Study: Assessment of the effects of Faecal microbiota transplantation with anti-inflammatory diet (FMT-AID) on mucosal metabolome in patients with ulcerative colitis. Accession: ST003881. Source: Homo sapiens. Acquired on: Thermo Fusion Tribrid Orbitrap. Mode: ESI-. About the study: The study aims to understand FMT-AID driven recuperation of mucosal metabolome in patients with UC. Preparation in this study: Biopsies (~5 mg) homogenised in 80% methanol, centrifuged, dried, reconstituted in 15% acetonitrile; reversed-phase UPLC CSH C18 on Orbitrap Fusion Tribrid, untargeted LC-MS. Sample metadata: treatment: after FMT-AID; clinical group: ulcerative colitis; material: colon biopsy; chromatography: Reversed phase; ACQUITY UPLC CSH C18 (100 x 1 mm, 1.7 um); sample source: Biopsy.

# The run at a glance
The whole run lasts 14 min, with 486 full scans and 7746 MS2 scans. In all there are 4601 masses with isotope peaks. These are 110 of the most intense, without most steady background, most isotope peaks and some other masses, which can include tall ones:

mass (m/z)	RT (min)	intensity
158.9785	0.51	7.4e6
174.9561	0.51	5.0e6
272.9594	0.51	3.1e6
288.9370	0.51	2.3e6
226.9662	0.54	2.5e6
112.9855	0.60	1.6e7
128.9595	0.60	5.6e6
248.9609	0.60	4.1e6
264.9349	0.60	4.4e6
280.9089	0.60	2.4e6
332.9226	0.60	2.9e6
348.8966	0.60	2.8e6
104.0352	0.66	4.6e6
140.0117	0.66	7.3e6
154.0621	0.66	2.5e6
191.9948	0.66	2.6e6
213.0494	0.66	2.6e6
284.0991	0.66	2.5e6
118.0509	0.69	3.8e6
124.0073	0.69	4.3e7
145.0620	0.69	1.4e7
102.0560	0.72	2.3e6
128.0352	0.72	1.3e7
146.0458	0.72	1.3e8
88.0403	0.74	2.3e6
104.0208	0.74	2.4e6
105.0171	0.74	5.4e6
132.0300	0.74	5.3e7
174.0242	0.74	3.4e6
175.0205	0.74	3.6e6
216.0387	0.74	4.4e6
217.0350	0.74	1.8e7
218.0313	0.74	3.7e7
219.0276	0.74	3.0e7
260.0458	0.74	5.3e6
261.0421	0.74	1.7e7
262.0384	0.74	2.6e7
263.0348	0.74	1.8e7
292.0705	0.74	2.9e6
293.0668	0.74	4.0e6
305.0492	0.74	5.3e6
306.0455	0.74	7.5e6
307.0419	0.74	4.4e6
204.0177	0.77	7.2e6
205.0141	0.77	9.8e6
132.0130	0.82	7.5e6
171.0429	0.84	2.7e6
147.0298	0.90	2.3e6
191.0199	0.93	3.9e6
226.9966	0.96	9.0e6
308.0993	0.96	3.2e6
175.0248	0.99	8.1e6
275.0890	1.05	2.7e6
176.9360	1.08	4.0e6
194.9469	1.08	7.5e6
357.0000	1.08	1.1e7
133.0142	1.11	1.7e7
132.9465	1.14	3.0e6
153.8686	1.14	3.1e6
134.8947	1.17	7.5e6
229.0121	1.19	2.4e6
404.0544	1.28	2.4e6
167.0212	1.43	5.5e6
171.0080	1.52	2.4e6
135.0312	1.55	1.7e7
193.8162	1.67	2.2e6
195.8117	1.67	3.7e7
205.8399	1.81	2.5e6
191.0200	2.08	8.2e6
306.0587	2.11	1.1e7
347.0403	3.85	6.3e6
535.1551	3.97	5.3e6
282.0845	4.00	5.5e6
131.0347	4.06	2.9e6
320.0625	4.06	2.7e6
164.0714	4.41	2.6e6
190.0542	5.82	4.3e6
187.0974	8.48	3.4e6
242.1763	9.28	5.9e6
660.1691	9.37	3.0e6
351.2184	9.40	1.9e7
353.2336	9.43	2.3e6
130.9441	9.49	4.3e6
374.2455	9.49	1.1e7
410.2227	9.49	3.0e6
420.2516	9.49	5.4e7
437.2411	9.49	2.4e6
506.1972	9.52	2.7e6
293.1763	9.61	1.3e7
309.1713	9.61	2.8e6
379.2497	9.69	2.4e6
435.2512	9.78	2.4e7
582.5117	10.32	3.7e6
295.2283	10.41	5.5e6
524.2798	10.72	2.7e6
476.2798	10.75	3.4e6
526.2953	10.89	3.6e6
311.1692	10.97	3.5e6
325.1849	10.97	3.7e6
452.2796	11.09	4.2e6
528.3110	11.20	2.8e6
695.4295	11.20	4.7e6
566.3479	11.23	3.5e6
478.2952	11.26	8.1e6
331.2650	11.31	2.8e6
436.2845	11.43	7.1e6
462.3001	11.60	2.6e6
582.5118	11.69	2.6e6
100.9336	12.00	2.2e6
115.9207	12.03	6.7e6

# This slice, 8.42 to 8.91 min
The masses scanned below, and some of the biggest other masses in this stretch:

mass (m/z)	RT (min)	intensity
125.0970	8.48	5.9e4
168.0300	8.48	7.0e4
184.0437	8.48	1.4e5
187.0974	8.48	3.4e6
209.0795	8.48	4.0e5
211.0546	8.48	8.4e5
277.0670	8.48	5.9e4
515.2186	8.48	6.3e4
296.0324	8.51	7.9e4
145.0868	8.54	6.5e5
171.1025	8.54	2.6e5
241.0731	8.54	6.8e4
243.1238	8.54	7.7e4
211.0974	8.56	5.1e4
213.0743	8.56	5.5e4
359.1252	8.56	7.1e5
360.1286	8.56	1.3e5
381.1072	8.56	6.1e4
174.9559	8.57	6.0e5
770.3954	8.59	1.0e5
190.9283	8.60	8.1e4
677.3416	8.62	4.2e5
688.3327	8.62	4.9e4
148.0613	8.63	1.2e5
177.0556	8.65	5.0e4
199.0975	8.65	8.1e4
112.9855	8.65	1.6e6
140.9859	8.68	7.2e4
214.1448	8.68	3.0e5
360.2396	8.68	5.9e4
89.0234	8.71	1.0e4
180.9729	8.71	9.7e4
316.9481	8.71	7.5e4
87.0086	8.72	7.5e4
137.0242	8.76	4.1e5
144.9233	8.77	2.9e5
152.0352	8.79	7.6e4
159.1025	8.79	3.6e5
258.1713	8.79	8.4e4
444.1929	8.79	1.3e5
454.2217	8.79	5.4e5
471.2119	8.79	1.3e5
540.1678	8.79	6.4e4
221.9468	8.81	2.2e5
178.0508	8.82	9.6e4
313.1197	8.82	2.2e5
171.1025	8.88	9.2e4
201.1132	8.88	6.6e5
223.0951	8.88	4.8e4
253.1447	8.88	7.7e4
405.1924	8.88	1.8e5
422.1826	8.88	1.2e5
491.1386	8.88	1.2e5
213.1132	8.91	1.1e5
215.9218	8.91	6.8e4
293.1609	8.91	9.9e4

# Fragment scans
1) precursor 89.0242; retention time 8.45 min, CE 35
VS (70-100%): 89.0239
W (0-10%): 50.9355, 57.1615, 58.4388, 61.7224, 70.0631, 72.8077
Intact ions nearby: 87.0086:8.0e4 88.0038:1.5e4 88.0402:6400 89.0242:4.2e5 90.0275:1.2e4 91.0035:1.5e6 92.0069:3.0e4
Tentative composition C3H5O3-. This scan alone may not settle the call.

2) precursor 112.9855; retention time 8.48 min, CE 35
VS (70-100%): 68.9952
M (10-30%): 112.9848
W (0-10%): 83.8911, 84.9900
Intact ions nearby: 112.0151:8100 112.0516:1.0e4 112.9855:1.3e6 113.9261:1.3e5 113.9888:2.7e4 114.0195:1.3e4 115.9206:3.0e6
[M-H]- of C2HF3O2; best candidate, uncertain: Trifluoroacetic acid, O=C(O)C(F)(F)F. Class: Carboxylic acids and derivatives.
Peak assignments:
68.9952: CF3- (loss of CO2)
84.9900: CF3O- (loss of CO)
112.9848: precursor
Candidates for C2HF3O2 [M-H]-, with the chance of each:
Trifluoroacetic acid, O=C(O)C(F)(F)F 0.60
not listed 0.40

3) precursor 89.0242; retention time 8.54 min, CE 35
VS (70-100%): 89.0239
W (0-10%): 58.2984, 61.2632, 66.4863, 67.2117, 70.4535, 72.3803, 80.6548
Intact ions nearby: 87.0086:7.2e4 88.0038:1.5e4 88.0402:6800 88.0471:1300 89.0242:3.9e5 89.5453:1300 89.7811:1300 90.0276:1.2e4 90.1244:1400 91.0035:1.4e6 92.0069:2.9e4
Composition C3H5O3-; not identified further. This scan alone may not settle the call.

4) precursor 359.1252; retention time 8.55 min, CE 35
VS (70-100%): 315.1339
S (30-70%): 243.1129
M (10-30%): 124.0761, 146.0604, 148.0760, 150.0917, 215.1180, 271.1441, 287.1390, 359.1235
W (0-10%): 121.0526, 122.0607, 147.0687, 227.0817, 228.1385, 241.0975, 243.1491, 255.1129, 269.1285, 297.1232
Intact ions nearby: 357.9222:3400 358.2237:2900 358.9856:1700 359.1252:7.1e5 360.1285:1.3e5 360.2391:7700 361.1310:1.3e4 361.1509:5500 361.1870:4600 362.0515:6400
C18H19N2O6-; most likely C18H20N2O6 as [M-H]-. No structure assigned. Class: Tetrapyrroles and derivatives.
Peak assignments:
122.0607: C7H8NO-
124.0761: C7H10NO-
146.0604: C9H8NO-
148.0760: C9H10NO-
150.0917: C9H12NO-
215.1180: C13H15N2O-
241.0975: C14H13N2O2-
243.1129: C14H15N2O2-
243.1491: C15H19N2O-
271.1441: C16H19N2O2- (loss of C2O4)
287.1390: C16H19N2O3- (loss of C2O3)
315.1339: C17H19N2O4- (loss of CO2)
359.1235: precursor
Candidates for C18H20N2O6 [M-H]-, with the chance of each:
CC1=C(CCC(=O)O)C(=Cc2[nH]c(C=O)c(C)c2CCC(=O)O)NC1=O (in silico) 0.12
not listed 0.88

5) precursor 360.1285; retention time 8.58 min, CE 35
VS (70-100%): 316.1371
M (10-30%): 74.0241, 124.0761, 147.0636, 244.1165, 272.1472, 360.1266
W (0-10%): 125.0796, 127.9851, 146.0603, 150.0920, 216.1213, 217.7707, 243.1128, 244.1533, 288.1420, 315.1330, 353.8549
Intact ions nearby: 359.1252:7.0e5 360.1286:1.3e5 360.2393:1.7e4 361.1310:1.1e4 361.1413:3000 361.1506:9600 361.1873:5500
Tentative composition C18H19N2O6-. What was isolated is the M+1 isotope of that ion.

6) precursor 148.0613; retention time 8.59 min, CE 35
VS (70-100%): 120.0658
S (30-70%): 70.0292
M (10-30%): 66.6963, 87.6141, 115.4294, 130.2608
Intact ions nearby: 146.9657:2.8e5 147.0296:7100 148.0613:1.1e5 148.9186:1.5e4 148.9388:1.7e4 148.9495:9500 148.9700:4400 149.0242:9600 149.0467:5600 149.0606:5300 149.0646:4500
Tentative composition C5H10NO4-.
Peak assignments:
70.0292: C3H4NO- (loss of C2H6O3)
120.0658: C4H10NO3- (loss of CO)
Candidates for C5H11NO4 [M-H]-, with the chance of each:
N-[1,3-dihydroxy-2-(hydroxymethyl)propan-2-yl]formamide, O=CNC(CO)(CO)CO 0.19
N-(2,3,4-trihydroxybutyl)formamide, O=CNCC(O)C(O)CO 0.04
not listed 0.77

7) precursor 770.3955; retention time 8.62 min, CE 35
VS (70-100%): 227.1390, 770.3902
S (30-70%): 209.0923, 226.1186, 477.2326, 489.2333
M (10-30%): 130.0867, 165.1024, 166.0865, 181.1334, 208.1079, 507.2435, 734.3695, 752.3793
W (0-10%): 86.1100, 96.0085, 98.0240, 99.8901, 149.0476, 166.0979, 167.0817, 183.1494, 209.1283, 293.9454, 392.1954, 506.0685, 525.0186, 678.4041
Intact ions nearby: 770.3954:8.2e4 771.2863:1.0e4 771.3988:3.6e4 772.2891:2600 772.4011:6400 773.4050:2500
Losses from the precursor: H2O to 752.3793, 2 H2O to 734.3695.

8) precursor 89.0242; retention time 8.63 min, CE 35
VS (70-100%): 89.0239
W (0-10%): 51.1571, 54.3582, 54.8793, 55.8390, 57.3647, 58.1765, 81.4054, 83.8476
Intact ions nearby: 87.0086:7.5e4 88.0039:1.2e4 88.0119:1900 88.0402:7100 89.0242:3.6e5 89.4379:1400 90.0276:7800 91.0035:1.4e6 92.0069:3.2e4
Composition C3H5O3-; not identified further. This scan alone may not settle the call.

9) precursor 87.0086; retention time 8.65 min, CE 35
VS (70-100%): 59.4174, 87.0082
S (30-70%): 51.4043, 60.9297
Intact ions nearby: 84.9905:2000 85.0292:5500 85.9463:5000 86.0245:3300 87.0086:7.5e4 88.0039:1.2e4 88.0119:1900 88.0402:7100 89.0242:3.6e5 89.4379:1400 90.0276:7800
Composition C3H3O3-; not identified further. May be an in-source fragment. Some main peaks are unassigned, so the spectrum may be mixed.

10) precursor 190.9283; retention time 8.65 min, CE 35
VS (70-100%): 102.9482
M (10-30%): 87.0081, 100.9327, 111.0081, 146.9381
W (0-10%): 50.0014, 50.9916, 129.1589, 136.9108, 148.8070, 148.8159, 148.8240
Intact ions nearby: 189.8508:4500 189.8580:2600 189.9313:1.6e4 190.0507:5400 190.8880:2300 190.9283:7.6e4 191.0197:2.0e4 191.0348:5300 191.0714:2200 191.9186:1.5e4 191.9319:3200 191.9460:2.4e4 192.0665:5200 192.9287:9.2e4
Likely inorganic or metal-containing ion.

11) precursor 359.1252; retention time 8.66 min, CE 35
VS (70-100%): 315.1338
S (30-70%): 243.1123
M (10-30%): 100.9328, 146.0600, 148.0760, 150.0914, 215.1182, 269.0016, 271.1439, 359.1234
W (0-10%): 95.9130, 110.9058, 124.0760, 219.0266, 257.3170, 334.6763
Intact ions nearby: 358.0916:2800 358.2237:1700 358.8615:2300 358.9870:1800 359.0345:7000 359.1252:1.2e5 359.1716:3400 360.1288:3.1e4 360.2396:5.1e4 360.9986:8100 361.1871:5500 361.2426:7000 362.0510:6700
C18H19N2O6-; most likely C18H20N2O6 as [M-H]-. No structure assigned. Class: Tetrapyrroles and derivatives.
Peak assignments:
124.0760: C7H10NO-
146.0600: C9H8NO-
148.0760: C9H10NO-
150.0914: C9H12NO-
215.1182: C13H15N2O-
243.1123: C14H15N2O2-
271.1439: C16H19N2O2- (loss of C2O4)
315.1338: C17H19N2O4- (loss of CO2)
359.1234: precursor
Candidates for C18H20N2O6 [M-H]-, with the chance of each:
CC1=C(CCC(=O)O)C(=Cc2[nH]c(C=O)c(C)c2CCC(=O)O)NC1=O (in silico) 0.12
not listed 0.88

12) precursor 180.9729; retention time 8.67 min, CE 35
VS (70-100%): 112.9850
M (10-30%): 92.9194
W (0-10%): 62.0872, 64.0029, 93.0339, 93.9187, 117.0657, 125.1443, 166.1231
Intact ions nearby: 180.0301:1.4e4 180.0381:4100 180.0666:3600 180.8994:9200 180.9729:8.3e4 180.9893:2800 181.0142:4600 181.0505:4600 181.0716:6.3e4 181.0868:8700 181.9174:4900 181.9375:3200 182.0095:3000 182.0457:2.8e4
Likely inorganic or metal-containing ion. This scan alone may not settle the call. The spectrum may be mixed.

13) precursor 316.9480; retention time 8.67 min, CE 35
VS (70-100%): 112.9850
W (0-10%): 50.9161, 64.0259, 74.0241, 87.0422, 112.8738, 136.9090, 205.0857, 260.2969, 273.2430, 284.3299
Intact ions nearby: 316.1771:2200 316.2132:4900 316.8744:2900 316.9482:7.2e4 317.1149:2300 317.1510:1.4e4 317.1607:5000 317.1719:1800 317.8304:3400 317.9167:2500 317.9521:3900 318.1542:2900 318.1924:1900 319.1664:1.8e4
Likely inorganic or metal-containing ion. This scan alone may not settle the call.

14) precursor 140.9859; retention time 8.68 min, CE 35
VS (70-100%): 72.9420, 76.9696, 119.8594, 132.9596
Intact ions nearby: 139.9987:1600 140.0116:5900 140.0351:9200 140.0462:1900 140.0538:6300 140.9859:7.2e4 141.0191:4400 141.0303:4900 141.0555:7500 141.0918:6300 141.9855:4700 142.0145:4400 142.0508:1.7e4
Likely inorganic or metal-containing ion.

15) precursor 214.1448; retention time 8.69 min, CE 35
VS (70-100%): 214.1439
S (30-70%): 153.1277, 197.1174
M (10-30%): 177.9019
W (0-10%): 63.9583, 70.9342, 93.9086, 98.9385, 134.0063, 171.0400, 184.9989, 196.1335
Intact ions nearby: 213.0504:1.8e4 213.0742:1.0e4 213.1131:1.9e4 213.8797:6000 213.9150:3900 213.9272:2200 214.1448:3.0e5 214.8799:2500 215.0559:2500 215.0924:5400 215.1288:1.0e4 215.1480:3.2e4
Tentative composition C11H20NO3-. This scan alone may not settle the call.
Peak assignments:
153.1277: C10H17O- (loss of CH3NO2)
196.1335: C11H18NO2- (loss of H2O)
197.1174: C11H17O3- (loss of NH3)
214.1439: precursor

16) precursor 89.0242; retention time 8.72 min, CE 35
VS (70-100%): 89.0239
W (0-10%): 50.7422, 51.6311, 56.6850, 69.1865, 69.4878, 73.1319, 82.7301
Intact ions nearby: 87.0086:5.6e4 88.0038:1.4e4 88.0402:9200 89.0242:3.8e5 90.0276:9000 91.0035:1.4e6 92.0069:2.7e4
Composition C3H5O3-; not identified further. This scan alone may not settle the call.

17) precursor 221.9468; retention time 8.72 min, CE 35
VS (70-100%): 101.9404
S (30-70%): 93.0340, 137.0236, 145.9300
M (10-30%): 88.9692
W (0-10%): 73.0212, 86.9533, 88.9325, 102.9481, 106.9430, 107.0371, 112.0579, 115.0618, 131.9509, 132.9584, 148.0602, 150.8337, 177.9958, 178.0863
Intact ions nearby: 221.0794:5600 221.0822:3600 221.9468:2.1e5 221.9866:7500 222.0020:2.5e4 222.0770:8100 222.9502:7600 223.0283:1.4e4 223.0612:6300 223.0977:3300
Probably not a sample metabolite as such: iron adduct ion, FeC4H6O7-.

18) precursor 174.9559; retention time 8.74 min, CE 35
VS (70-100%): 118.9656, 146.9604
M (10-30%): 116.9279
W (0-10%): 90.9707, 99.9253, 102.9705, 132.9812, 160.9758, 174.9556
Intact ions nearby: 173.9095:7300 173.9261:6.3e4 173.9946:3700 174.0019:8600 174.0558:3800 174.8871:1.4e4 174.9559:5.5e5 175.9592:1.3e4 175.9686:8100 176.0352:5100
Probably not a sample metabolite as such: calcium adduct ion, CaC3H3O6-.

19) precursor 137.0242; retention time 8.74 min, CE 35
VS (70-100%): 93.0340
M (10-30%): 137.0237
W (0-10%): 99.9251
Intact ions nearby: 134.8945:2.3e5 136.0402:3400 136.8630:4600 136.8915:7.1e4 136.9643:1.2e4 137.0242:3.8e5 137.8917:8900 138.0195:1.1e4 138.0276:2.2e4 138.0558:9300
C7H5O3-; most likely C7H6O3 as [M-H]-. No structure assigned. Class: Benzene and substituted derivatives.
Peak assignments:
93.0340: C6H5O- (loss of CO2)
137.0237: precursor

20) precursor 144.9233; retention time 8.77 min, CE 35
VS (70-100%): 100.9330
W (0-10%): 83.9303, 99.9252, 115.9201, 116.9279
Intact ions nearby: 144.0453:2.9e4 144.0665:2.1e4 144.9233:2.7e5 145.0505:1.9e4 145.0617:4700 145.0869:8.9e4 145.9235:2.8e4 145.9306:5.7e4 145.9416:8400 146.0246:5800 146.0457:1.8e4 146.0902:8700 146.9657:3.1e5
Likely inorganic or metal-containing ion.

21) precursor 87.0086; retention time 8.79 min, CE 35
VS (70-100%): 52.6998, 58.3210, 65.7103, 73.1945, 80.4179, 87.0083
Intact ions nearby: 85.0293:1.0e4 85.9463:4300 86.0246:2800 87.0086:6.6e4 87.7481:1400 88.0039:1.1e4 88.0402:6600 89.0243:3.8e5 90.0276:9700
Composition C3H3O3-; not identified further. May be an in-source fragment. Some main peaks are unassigned, so the spectrum may be mixed.

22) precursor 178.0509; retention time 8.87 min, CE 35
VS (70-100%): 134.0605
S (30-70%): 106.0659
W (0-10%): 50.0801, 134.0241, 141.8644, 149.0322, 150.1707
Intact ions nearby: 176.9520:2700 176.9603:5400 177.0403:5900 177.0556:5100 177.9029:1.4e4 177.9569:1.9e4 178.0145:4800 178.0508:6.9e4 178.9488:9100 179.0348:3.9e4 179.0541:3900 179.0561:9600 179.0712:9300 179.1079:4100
C9H8NO3-; most likely C9H9NO3 as [M-H]-. No structure assigned.
Peak assignments:
106.0659: C7H8N- (loss of C2O3)
134.0241: C7H4NO2- (loss of C2H4O)
134.0605: C8H8NO- (loss of CO2)

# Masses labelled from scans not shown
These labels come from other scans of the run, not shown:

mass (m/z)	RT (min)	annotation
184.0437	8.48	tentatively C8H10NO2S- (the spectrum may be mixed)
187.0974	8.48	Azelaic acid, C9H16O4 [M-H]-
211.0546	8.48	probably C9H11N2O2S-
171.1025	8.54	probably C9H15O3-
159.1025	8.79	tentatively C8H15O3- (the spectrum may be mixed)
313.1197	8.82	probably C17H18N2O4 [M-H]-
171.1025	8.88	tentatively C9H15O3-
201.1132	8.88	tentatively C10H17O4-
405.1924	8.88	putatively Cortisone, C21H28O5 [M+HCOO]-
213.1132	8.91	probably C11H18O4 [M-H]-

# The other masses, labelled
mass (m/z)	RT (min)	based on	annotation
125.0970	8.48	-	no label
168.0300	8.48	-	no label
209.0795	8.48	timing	probably [M+Na-2H]- of the molecule that gives 187.0974 (Azelaic acid)
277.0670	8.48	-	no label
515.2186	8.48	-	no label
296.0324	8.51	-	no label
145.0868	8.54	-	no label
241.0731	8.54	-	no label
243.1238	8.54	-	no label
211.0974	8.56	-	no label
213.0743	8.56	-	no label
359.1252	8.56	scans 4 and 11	probably C18H20N2O6 [M-H]-
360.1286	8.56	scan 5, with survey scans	probably an isotope peak of 359.1252
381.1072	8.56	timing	probably [M+Na-2H]- of the molecule that gives 359.1252 (C18H20N2O6)
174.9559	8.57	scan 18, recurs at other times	probably a calcium adduct ion (perhaps background, or a peak's tail)
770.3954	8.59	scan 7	no label
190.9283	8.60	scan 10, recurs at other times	probably an inorganic or metal-containing ion (perhaps background, or a peak's tail)
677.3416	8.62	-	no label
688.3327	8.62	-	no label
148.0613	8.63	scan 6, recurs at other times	tentatively C5H10NO4- (perhaps background, or a peak's tail)
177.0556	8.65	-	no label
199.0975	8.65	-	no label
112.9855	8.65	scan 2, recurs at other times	tentatively Trifluoroacetic acid, C2HF3O2 [M-H]-, usually a lab contaminant (perhaps background, or a peak's tail)
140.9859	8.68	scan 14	probably an inorganic or metal-containing ion
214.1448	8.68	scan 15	tentatively C11H20NO3-
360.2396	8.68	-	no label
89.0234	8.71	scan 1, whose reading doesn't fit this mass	no label
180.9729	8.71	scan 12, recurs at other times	probably an inorganic or metal-containing ion (perhaps background, or a peak's tail)
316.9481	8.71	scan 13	probably an inorganic or metal-containing ion
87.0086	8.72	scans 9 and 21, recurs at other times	probably C3H3O3- (the spectrum may be mixed) (perhaps background, or a peak's tail)
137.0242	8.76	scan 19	probably C7H6O3 [M-H]-
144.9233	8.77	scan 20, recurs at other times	probably an inorganic or metal-containing ion (perhaps background, or a peak's tail)
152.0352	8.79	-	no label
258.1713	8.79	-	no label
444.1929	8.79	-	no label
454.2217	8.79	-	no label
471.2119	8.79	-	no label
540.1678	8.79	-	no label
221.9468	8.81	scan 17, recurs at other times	probably an iron adduct ion (perhaps background, or a peak's tail)
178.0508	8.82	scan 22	probably C9H9NO3 [M-H]-
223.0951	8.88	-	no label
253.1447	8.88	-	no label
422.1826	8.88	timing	probably [M+NO3]- of the molecule that gives 405.1924 (putatively Cortisone)
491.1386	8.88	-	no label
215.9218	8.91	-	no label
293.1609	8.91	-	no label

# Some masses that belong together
- At 8.48 min, 2 masses probably come from one molecule, Azelaic acid (C9H16O4): 187.0974 [M-H]- and 209.0795 [M+Na-2H]-.
- At 8.56 min, 2 masses probably come from one molecule, C18H20N2O6: 359.1252 [M-H]- and 381.1072 [M+Na-2H]-.
- At 8.88 min, 2 masses probably come from one molecule, putatively Cortisone (C21H28O5): 405.1924 [M+HCOO]- and 422.1826 [M+NO3]-.